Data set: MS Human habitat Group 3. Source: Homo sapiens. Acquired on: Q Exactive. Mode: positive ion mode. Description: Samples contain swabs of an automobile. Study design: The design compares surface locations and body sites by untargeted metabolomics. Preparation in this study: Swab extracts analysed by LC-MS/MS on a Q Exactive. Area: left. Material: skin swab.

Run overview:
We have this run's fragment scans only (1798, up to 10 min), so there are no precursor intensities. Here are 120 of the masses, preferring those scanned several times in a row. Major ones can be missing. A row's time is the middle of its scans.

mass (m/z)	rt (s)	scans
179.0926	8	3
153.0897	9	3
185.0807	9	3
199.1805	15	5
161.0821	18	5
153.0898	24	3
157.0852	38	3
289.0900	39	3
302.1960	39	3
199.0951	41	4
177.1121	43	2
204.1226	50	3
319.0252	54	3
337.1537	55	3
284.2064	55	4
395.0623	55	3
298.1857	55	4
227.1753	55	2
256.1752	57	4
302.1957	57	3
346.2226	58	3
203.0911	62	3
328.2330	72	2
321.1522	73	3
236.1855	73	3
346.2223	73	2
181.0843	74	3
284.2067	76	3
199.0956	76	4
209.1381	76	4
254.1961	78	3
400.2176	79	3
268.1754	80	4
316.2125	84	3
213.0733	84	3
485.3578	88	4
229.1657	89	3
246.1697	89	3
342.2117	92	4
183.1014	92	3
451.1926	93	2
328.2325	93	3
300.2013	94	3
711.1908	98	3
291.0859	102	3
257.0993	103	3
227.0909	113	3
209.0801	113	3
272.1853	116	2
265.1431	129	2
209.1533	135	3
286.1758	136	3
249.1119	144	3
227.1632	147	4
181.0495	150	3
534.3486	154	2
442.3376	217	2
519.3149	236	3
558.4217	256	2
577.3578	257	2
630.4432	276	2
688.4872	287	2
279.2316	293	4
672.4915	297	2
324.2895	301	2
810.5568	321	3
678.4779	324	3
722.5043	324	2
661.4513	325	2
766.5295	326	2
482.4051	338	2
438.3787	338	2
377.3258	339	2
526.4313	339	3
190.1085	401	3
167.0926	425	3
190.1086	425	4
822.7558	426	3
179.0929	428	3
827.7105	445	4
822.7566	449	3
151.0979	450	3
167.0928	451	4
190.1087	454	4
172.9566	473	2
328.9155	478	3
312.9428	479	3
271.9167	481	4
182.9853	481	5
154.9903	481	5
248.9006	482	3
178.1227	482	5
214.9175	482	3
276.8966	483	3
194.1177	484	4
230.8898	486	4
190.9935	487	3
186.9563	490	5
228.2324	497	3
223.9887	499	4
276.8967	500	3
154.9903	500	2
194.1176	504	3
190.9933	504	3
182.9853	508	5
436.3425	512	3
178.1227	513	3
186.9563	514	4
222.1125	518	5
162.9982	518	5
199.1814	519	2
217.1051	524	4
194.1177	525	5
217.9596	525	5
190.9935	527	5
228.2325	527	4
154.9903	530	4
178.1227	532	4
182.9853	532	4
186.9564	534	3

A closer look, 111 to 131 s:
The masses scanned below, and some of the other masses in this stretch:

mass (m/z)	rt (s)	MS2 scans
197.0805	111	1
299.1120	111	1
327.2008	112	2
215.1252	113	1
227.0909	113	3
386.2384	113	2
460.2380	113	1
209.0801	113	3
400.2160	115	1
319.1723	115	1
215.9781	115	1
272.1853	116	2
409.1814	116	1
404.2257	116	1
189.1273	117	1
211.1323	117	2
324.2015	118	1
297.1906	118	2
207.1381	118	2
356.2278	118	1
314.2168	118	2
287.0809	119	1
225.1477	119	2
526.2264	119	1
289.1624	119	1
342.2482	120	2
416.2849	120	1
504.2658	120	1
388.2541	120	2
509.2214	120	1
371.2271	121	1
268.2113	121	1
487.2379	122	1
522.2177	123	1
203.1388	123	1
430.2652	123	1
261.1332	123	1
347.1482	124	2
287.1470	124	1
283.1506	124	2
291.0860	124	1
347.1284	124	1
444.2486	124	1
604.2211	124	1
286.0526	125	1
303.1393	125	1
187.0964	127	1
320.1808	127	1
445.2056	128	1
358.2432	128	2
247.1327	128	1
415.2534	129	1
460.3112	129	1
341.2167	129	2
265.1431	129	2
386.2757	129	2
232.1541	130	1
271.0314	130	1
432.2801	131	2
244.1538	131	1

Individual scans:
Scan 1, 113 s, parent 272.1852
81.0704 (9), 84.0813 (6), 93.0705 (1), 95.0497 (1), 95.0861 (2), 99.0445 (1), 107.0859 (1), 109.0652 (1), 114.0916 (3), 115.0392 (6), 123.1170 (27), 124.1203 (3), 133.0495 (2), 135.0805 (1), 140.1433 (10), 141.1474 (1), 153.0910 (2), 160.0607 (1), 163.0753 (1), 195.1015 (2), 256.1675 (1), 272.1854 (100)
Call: C14H26NO4+; most likely C14H25NO4 as [M+H]+. No structure assigned. Estimated probability 0.95.
Peak assignments: 81.0704 C6H9+ | 84.0813 C5H10N+ | 95.0861 C7H11+ | 99.0445 C5H7O2+ | 109.0652 C7H9O+ | 114.0916 C6H12NO+ | 115.0392 C5H7O3+ | 123.1170 C9H15+ | 133.0495 C5H9O4+ | 135.0805 C9H11O+ | 140.1433 C9H18N+ | 153.0910 C9H13O2+ | 160.0607 C6H10NO4+ | 195.1015 C11H15O3+ | 272.1854 C14H26NO4+ precursor
Ranked candidates for C14H25NO4 [M+H]+: CC1(C)CC(OC(=O)CCCC(=O)O)CC(C)(C)N1, p=0.39 | COC(=O)CCC(=O)OC1CC(C)(C)NC(C)(C)C1, p=0.24 | CC(CC(=O)OC1CC(C)(C)NC(C)(C)C1)C(=O)O, p=0.05 | other, p=0.32

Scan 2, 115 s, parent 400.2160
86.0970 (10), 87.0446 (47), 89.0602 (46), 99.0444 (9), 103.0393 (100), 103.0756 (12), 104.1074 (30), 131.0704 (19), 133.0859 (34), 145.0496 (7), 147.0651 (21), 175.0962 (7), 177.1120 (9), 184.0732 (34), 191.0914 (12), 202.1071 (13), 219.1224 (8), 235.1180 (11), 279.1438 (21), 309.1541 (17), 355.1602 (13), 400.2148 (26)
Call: Ranked ion formulas (unconfirmed): C16H34NO10+ 0.70. Assuming C16H34NO10+: peaks explained: 355.1602 C14H27O10+, 309.1541 C13H25O8+, 279.1438 C12H23O7+, 235.1180 C10H19O6+, 219.1224 C10H19O5+, 202.1071 C9H16NO4+, 191.0914 C8H15O5+, 175.0962 C8H15O4+, 147.0651 C6H11O4+, 145.0496 C6H9O4+, 131.0704 C6H11O3+, 103.0756 C5H11O2+, 103.0393 C4H7O3+, 99.0444 C5H7O2+, 89.0602 C4H9O2+, 87.0446 C4H7O2+. Precursor loses C2H7N to 355.1602, C3H9NO2 to 309.1541.

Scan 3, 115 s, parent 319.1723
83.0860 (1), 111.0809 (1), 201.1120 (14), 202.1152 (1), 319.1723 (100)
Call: C13H28NaO7+; most likely C13H28O7 as [M+Na]+. No structure assigned. Estimated probability 0.92. Likely class: Organooxygen compounds. Another ion of the same compound would help confirm this.
Peak assignments: 83.0860 C6H11+ | 111.0809 C7H11O+ | 201.1120 C10H17O4+ | 319.1723 C13H28NaO7+ precursor

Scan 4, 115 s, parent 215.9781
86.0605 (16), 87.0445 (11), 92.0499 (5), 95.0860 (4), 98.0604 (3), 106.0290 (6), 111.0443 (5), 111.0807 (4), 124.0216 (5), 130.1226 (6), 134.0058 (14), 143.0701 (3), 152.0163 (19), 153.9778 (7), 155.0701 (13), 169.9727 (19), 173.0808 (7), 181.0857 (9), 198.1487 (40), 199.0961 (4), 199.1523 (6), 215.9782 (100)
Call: The ion is C7H6NO3S2+.

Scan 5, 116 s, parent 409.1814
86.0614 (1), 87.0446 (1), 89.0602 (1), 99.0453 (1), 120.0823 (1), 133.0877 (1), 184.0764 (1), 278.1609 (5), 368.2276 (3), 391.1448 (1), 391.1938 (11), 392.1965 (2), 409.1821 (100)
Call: By mass alone: 89.0602 C4H9O2+, 87.0446 C4H7O2+.

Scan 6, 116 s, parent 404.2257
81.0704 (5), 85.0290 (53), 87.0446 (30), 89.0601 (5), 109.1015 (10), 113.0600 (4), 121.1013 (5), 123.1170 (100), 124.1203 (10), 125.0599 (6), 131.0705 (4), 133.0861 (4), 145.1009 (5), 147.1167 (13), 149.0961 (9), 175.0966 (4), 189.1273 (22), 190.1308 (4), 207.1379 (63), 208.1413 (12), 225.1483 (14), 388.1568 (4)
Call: [M+NH4]+ of C19H30O8; a weak lead is CC(=O)C=C(O)C1=C(C)CC(OC2OC(CO)C(O)C(O)C2O)CC1(C)C or something close to it. Estimated probability 0.51.
Peak assignments: 81.0704 C6H9+ | 85.0290 C4H5O2+ | 87.0446 C4H7O2+ | 89.0601 C4H9O2+ | 109.1015 C8H13+ | 113.0600 C6H9O2+ | 121.1013 C9H13+ | 123.1170 C9H15+ | 125.0599 C7H9O2+ | 145.1009 C11H13+ | 147.1167 C11H15+ | 149.0961 C10H13O+ | 189.1273 C13H17O+ | 207.1379 C13H19O2+ | 225.1483 C13H21O3+
Ranked candidates for C19H30O8 [M+NH4]+: CC(=O)C=C(O)C1=C(C)CC(OC2OC(CO)C(O)C(O)C2O)CC1(C)C, p=0.30 | CC(=O)C=CC12OC1(C)CC(OC1OC(CO)C(O)C(O)C1O)CC2(C)C, p=0.05 | Citroside A, CC(=O)C=C=C1C(C)(C)CC(O)CC1(C)OC1OC(CO)C(O)C(O)C1O, p=0.04 | other, p=0.61

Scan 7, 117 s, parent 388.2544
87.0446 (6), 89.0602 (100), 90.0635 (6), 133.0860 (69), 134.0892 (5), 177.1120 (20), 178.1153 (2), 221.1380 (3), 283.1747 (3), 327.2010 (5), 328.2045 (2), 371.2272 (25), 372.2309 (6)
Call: [M+NH4]+ of C16H34O9, probably Octaethylene glycol, OCCOCCOCCOCCOCCOCCOCCOCCO. Estimated probability 0.90. Likely class: Organooxygen compounds.
Peak assignments: 87.0446 C4H7O2+ | 89.0602 C4H9O2+ from *CCOCCO | 327.2010 C14H31O8+ from *OCCOCCOCCOCCOCCOCCOCCO | 371.2272 C16H35O9+ loss of NH3
Ranked candidates for C16H34O9 [M+NH4]+: Octaethylene glycol, OCCOCCOCCOCCOCCOCCOCCOCCO, p=0.90 | other, p=0.10

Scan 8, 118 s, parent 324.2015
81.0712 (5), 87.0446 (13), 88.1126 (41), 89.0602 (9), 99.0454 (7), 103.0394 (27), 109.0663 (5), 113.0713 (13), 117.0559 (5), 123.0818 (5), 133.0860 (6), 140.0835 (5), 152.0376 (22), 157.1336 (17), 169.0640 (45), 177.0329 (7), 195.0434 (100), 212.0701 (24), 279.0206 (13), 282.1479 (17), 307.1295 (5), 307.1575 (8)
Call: By mass alone: 157.1336 C8H17N2O+, 113.0713 C5H9N2O+, 103.0394 C4H7O3+, 89.0602 C4H9O2+, 88.1126 C5H14N+, 87.0446 C4H7O2+.

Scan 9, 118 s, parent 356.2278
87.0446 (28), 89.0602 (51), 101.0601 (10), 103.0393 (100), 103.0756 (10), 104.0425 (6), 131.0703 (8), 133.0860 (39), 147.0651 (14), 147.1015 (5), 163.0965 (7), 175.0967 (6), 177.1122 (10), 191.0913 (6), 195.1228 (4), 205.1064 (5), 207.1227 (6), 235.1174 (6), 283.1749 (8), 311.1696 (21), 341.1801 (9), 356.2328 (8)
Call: C15H34NO8+; most likely C15H30O8 as [M+NH4]+. No structure assigned. Estimated probability 0.81.
Peak assignments: 87.0446 C4H7O2+ | 89.0602 C4H9O2+ | 101.0601 C5H9O2+ | 103.0393 C4H7O3+ | 103.0756 C5H11O2+ | 131.0703 C6H11O3+ | 147.0651 C6H11O4+ | 147.1015 C7H15O3+ | 163.0965 C7H15O4+ | 175.0967 C8H15O4+ | 191.0913 C8H15O5+ | 195.1228 C8H19O5+ | 207.1227 C9H19O5+ | 283.1749 C12H27O7+ loss of C3H7NO | 356.2328 C15H34NO8+ precursor

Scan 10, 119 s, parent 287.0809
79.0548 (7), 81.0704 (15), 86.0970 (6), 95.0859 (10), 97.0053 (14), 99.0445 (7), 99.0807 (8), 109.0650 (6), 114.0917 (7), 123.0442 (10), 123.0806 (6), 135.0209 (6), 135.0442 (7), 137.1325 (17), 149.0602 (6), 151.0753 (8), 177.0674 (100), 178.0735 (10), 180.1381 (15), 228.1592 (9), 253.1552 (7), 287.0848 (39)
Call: [M+H]+ of C9H20O6P2; best candidate, uncertain: CCC1(COP(C)(=O)OC)COP(C)(=O)OC1. Estimated probability 0.68.
Peak assignments: 79.0548 C6H7+ | 81.0704 C6H9+ | 95.0859 C7H11+ | 97.0053 CH6O3P+ | 99.0445 C5H7O2+ | 99.0807 C6H11O+ | 109.0650 C7H9O+ | 123.0442 C7H7O2+ | 123.0806 C8H11O+ | 135.0209 C4H8O3P+ | 135.0442 C8H7O2+ | 149.0602 C9H9O2+ | 151.0753 C9H11O2+ | 177.0674 C7H14O3P+ | 287.0848 C9H21O6P2+ precursor
Ranked candidates for C9H20O6P2 [M+H]+: CCC1(COP(C)(=O)OC)COP(C)(=O)OC1, p=0.68 | other, p=0.32

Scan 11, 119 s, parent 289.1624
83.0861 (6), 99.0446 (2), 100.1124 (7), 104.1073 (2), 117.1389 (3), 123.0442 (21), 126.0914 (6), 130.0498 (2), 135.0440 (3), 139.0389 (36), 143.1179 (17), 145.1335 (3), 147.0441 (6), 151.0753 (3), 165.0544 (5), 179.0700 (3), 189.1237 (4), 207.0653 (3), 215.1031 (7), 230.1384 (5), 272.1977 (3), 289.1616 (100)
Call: The ion is C12H26NaO6+. Another ion of the same compound would help confirm this.

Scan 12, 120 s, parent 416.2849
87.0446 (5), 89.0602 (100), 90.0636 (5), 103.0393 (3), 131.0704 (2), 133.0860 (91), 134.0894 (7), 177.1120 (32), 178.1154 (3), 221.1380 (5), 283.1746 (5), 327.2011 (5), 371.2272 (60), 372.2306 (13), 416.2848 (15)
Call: C18H42NO9+; most likely C18H38O9 as [M+NH4]+. No structure assigned. Estimated probability 0.84. Likely class: Organooxygen compounds.
Peak assignments: 87.0446 C4H7O2+ | 89.0602 C4H9O2+ | 221.1380 C10H21O5+ | 327.2011 C14H31O8+ loss of C4H11NO | 371.2272 C16H35O9+ loss of C2H7N | 416.2848 C18H42NO9+ precursor
Ranked candidates for C18H38O9 [M+NH4]+: 3,6,9,12,15,18,21,24-octaoxahexacosan-1-ol, CCOCCOCCOCCOCCOCCOCCOCCOCCO, p=0.41 | other, p=0.59

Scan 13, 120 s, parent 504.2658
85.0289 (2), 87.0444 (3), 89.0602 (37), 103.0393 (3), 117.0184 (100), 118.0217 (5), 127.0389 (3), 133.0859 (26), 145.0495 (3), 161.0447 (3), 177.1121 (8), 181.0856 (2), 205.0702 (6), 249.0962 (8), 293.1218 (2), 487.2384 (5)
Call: By mass alone: 117.0184 C4H5O4+, 89.0602 C4H9O2+. Possible markers: 89.0602 (polyethylene glycol unit).

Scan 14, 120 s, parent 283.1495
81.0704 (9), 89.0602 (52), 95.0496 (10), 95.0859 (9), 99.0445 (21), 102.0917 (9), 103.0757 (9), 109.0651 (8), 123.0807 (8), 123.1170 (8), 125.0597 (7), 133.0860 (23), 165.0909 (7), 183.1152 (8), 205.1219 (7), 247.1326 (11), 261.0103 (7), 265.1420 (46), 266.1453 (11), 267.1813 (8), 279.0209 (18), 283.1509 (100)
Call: By mass alone: 125.0597 C7H9O2+, 123.1170 C9H15+, 123.0807 C8H11O+, 109.0651 C7H9O+, 103.0757 C5H11O2+, 102.0917 C5H12NO+, 99.0445 C5H7O2+, 95.0859 C7H11+, 95.0496 C6H7O+, 89.0602 C4H9O2+, 81.0704 C6H9+. Possible markers: 89.0602 (polyethylene glycol unit).

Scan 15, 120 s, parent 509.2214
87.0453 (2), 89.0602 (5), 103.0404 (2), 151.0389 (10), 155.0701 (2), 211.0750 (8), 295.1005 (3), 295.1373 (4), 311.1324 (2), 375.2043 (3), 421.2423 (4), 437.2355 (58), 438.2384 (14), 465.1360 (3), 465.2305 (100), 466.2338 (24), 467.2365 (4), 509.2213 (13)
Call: Tentative composition C20H38NaO13+. Estimated probability 0.61.
Peak assignments: 89.0602 C4H9O2+ | 151.0389 C8H7O3+ | 211.0750 C14H11O2+ | 421.2423 C18H38NaO9+ loss of C2O4 | 437.2355 C18H38NaO10+ loss of C2O3 | 465.2305 C19H38NaO11+ loss of CO2 | 509.2213 C20H38NaO13+ precursor
Ranked candidates for C20H38O13 [M+Na]+: O=C(O)C(=O)OCCOCCOCCOCCOCCOCCOCCOCCOCCO (in silico), p=0.19 | other, p=0.81

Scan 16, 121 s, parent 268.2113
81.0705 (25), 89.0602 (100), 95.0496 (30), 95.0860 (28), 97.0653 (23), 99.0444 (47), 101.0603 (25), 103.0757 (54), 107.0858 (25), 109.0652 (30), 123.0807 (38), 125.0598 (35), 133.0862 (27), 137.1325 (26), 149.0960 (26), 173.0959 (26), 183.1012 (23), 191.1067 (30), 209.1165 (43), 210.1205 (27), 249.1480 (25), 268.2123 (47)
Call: C12H30NO5+; most likely C12H26O5 as [M+NH4]+. No structure assigned. A better scan would help confirm this. Estimated probability 0.79.
Peak assignments: 81.0705 C6H9+ | 89.0602 C4H9O2+ | 95.0496 C6H7O+ | 95.0860 C7H11+ | 97.0653 C6H9O+ | 99.0444 C5H7O2+ | 101.0603 C5H9O2+ | 103.0757 C5H11O2+ | 107.0858 C8H11+ | 109.0652 C7H9O+ | 123.0807 C8H11O+ | 125.0598 C7H9O2+ | 137.1325 C10H17+ | 268.2123 C12H30NO5+ precursor

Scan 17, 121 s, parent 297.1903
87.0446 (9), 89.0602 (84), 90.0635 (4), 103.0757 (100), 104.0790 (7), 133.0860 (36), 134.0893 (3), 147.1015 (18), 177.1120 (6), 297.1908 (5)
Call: Appears at about the same time as scan 3, and together they fit one molecule, C13H28O7, as [M+Na]+ there and [M+H]+ here. The ion is then C13H29O7+.
Peak assignments: 87.0446 C4H7O2+ | 89.0602 C4H9O2+ | 103.0757 C5H11O2+ | 147.1015 C7H15O3+ | 297.1908 C13H29O7+ precursor

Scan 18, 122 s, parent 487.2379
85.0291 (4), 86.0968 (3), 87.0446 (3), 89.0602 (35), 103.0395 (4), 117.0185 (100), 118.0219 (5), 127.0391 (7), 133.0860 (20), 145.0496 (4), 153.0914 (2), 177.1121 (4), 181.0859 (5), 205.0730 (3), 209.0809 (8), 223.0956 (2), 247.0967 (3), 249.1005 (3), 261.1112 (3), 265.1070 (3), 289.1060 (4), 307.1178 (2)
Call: By mass alone: 127.0391 C6H7O3+, 117.0185 C4H5O4+, 89.0602 C4H9O2+. Possible markers: 89.0602 (polyethylene glycol unit).

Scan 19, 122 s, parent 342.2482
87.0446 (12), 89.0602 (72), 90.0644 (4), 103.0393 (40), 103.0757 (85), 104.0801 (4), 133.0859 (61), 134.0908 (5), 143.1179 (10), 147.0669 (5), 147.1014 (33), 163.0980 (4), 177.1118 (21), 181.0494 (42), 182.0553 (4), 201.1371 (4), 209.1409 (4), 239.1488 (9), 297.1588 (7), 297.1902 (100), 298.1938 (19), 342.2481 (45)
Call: C15H36NO7+; most likely C15H32O7 as [M+NH4]+. No structure assigned. Estimated probability 0.74.
Peak assignments: 87.0446 C4H7O2+ | 89.0602 C4H9O2+ | 103.0393 C4H7O3+ | 103.0757 C5H11O2+ | 147.1014 C7H15O3+ | 239.1488 C10H23O6+ | 342.2481 C15H36NO7+ precursor

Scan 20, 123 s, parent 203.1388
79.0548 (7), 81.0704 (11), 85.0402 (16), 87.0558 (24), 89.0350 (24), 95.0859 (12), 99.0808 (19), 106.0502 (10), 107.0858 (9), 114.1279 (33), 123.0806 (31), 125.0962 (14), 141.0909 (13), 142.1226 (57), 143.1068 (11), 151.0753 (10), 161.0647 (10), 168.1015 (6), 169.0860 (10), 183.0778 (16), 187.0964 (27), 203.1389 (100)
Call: The ion is C9H19N2O3+. Estimated probability 0.99.
Peak assignments: 79.0548 C6H7+ | 81.0704 C6H9+ | 85.0402 C3H5N2O+ | 87.0558 C3H7N2O+ | 89.0350 C2H5N2O2+ | 95.0859 C7H11+ | 99.0808 C6H11O+ | 106.0502 C3H8NO3+ loss of C6H11N | 107.0858 C8H11+ | 114.1279 C7H16N+ loss of C2H3NO3 | 123.0806 C8H11O+ | 125.0962 C8H13O+ loss of CH6N2O2 | 141.0909 C8H13O2+ loss of CH6N2O | 142.1226 C8H16NO+ loss of CH3NO2 | 143.1068 C8H15O2+ loss of CH4N2O | 168.1015 C9H14NO2+ loss of H2O + NH3 | 203.1389 C9H19N2O3+ precursor

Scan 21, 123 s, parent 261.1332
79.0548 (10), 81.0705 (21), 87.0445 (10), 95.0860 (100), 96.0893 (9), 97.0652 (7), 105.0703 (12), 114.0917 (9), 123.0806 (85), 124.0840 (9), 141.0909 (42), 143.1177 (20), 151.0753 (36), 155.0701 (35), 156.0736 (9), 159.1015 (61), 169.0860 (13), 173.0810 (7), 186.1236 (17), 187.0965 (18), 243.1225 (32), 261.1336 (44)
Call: Tentative composition C12H21O6+. Estimated probability 0.63.
Peak assignments: 79.0548 C6H7+ | 81.0705 C6H9+ | 87.0445 C4H7O2+ | 95.0860 C7H11+ | 97.0652 C6H9O+ | 105.0703 C8H9+ | 123.0806 C8H11O+ | 141.0909 C8H13O2+ | 151.0753 C9H11O2+ | 155.0701 C8H11O3+ | 159.1015 C8H15O3+ | 169.0860 C9H13O3+ loss of C3H8O3 | 173.0810 C8H13O4+ loss of C4H8O2 | 187.0965 C9H15O4+ loss of C3H6O2 | 243.1225 C12H19O5+ loss of H2O | 261.1336 C12H21O6+ precursor

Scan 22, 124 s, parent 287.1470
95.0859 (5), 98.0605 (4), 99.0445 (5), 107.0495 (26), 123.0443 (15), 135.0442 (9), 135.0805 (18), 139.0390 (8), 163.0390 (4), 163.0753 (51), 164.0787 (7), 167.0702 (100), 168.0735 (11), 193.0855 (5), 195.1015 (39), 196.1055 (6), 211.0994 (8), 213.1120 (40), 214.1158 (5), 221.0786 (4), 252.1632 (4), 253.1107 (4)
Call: C14H23O6+; most likely C14H22O6 as [M+H]+. No structure assigned. Estimated probability 0.88.
Peak assignments: 95.0859 C7H11+ | 99.0445 C5H7O2+ | 107.0495 C7H7O+ | 123.0443 C7H7O2+ | 135.0442 C8H7O2+ | 135.0805 C9H11O+ | 139.0390 C7H7O3+ | 167.0702 C9H11O3+ | 193.0855 C11H13O3+ | 195.1015 C11H15O3+ loss of C3H8O3 | 213.1120 C11H17O4+ loss of C3H6O2
Ranked candidates for C14H22O6 [M+H]+: COc1cc(CCCO)cc(OC)c1OC(CO)CO, p=0.14 | other, p=0.86

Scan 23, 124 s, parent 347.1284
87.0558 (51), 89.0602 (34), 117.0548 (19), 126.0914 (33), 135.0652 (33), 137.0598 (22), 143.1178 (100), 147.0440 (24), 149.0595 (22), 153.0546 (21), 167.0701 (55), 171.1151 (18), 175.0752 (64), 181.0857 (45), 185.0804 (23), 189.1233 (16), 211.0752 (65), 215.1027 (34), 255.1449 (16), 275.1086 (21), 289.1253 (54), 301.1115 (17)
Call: By mass alone: 126.0914 C7H12NO+, 117.0548 C5H9O3+, 89.0602 C4H9O2+, 87.0558 C3H7N2O+. Possible markers: 89.0602 (polyethylene glycol unit).

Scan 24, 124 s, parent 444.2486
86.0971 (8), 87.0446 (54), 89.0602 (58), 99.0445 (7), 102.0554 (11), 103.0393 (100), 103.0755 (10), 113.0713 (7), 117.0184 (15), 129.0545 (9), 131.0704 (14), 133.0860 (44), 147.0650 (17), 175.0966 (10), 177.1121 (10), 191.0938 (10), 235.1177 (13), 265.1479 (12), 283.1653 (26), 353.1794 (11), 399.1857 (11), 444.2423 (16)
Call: Ranked ion formulas (unconfirmed): C24H34N3O5+ 0.71. Top candidate: [M+H]+ of C24H33N3O5. Assuming C24H34N3O5+: assigned ions: 283.1653 C14H23N2O4+, 175.0966 C8H15O4+, 147.0650 C6H11O4+, 131.0704 C6H11O3+, 129.0545 C6H9O3+, 117.0184 C4H5O4+, 113.0713 C5H9N2O+, 103.0755 C5H11O2+, 103.0393 C4H7O3+, 102.0554 C4H8NO2+, 99.0445 C5H7O2+, 87.0446 C4H7O2+, 86.0971 C5H12N+.

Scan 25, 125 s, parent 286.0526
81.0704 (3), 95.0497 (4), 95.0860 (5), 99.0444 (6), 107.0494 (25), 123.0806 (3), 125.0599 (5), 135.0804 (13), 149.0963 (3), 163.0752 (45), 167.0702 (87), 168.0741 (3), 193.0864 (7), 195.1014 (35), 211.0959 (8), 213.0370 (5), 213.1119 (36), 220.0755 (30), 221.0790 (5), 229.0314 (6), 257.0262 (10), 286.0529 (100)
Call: By mass alone: 107.0494 C7H7O+, 99.0444 C5H7O2+.

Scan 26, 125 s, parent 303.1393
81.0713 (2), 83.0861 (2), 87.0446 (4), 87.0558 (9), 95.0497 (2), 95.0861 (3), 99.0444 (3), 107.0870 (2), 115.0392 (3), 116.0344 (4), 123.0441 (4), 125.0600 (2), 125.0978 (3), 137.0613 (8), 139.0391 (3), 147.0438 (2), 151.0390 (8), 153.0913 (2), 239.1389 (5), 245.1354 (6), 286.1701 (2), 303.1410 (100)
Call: By mass alone: 139.0391 C7H7O3+, 125.0600 C7H9O2+, 123.0441 C7H7O2+, 116.0344 C4H6NO3+, 115.0392 C5H7O3+, 99.0444 C5H7O2+, 95.0861 C7H11+, 95.0497 C6H7O+, 87.0558 C3H7N2O+, 87.0446 C4H7O2+, 83.0861 C6H11+.

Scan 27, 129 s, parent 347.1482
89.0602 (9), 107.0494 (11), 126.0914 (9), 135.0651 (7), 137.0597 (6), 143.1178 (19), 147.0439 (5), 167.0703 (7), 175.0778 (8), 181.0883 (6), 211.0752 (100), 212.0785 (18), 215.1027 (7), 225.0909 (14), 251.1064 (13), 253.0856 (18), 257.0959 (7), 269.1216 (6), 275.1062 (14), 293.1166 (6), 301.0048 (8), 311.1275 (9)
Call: [M+H]+ of C19H22O6; a weak lead is Oc1ccc2cc1-c1cc(ccc1O)CC(O)C(O)CC(O)C(O)C2 or something close to it. Estimated probability 0.50.
Peak assignments: 89.0602 C4H9O2+ | 107.0494 C7H7O+ | 135.0651 C5H11O4+ | 137.0597 C8H9O2+ | 147.0439 C9H7O2+ | 167.0703 C9H11O3+ | 211.0752 C14H11O2+ | 225.0909 C15H13O2+ | 251.1064 C17H15O2+ | 253.0856 C16H13O3+ | 257.0959 C19H13O+ | 311.1275 C19H19O4+ loss of 2 H2O
Ranked candidates for C19H22O6 [M+H]+: Oc1ccc2cc1-c1cc(ccc1O)CC(O)C(O)CC(O)C(O)C2, p=0.35 | Oc1ccc2cc1-c1cc(ccc1O)CC(O)C(O)C(O)CC(O)C2, p=0.10 | other, p=0.55

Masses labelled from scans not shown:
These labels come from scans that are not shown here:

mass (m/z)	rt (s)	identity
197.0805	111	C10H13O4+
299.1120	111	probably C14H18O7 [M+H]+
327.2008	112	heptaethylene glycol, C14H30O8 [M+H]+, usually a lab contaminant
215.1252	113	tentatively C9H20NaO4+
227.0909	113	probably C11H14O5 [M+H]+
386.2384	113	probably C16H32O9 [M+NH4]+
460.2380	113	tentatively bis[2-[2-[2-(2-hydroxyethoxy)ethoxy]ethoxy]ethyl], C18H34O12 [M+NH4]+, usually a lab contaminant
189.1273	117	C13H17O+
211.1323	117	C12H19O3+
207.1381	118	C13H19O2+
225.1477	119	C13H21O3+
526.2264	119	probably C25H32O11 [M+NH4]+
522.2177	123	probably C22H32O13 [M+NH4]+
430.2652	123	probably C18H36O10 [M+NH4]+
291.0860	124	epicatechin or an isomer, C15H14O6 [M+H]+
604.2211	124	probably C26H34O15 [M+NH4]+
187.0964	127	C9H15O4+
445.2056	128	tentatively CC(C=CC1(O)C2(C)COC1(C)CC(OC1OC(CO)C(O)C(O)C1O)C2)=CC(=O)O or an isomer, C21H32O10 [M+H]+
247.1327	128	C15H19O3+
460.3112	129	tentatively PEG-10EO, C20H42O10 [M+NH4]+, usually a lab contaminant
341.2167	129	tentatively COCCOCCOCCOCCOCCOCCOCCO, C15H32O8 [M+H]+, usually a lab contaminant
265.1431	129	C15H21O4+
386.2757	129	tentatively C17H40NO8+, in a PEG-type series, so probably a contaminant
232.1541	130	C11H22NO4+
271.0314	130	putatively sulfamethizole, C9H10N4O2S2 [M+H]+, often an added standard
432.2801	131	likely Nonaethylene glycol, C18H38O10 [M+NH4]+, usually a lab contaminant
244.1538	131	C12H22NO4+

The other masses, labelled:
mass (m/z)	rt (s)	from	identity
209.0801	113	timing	probably [M+H-H2O]+ of the molecule that gives 227.0909 (C11H14O5)
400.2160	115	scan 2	unknown
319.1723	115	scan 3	probably C13H28O7 [M+Na]+
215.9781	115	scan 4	probably C7H6NO3S2+
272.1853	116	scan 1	probably C14H25NO4 [M+H]+
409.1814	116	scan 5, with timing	probably [M+Na]+ of the molecule that gives 404.2257 (C19H30O8)
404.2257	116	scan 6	tentatively CC(=O)C=C(O)C1=C(C)CC(OC2OC(CO)C(O)C(O)C2O)CC1(C)C or an isomer, C19H30O8 [M+NH4]+
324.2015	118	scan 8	unknown
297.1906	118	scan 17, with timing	probably [M+H]+ of the molecule that gives 319.1723 (C13H28O7)
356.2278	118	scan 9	probably C15H30O8 [M+NH4]+
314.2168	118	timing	probably [M+NH4]+ of the molecule that gives 319.1723 (C13H28O7)
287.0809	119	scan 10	tentatively CCC1(COP(C)(=O)OC)COP(C)(=O)OC1, C9H20O6P2 [M+H]+, usually a lab contaminant
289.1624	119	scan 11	probably C12H26NaO6+
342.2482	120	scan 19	probably C15H32O7 [M+NH4]+, in a PEG-type series, so probably a contaminant
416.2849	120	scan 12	probably C18H38O9 [M+NH4]+, in a PEG-type series, so probably a contaminant
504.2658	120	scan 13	unknown
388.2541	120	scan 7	likely Octaethylene glycol, C16H34O9 [M+NH4]+, usually a lab contaminant
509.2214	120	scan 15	tentatively C20H38NaO13+
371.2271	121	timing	probably [M+H]+ of the molecule that gives 388.2541 (likely Octaethylene glycol), usually a lab contaminant
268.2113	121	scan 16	probably C12H26O5 [M+NH4]+
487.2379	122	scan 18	unknown
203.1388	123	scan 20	C9H19N2O3+
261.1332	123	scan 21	tentatively C12H21O6+
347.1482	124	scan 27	tentatively Oc1ccc2cc1-c1cc(ccc1O)CC(O)C(O)CC(O)C(O)C2 or an isomer, C19H22O6 [M+H]+
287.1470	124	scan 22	probably C14H22O6 [M+H]+
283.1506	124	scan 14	unknown
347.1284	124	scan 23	unknown
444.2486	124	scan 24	unknown
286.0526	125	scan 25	unknown
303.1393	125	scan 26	unknown
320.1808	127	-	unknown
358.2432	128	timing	probably [M+NH4]+ of the molecule that gives 341.2167 (tentatively COCCOCCOCCOCCOCCOCCOCCO), usually a lab contaminant
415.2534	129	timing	probably [M+H]+ of the molecule that gives 432.2801 (likely Nonaethylene glycol), usually a lab contaminant

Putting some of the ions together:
- At 113 s, 2 masses probably come from one molecule, C11H14O5: 227.0909 [M+H]+ and 209.0801 [M+H-H2O]+.
- At 115 s, 3 masses probably come from one molecule, C13H28O7: 319.1723 [M+Na]+, 297.1906 [M+H]+ and 314.2168 [M+NH4]+.
- At 116 s, 2 masses probably come from one molecule, tentatively CC(=O)C=C(O)C1=C(C)CC(OC2OC(CO)C(O)C(O)C2O)CC1(C)C or an isomer (C19H30O8): 404.2257 [M+NH4]+ and 409.1814 [M+Na]+.
- At 120 s, 2 masses probably come from one molecule, likely Octaethylene glycol (C16H34O9), usually a lab contaminant: 388.2541 [M+NH4]+ and 371.2271 [M+H]+.
- At 129 s, 2 masses probably come from one molecule, tentatively COCCOCCOCCOCCOCCOCCOCCO (C15H32O8), usually a lab contaminant: 341.2167 [M+H]+ and 358.2432 [M+NH4]+.
- At 131 s, 2 masses probably come from one molecule, likely Nonaethylene glycol (C18H38O10), usually a lab contaminant: 432.2801 [M+NH4]+ and 415.2534 [M+H]+.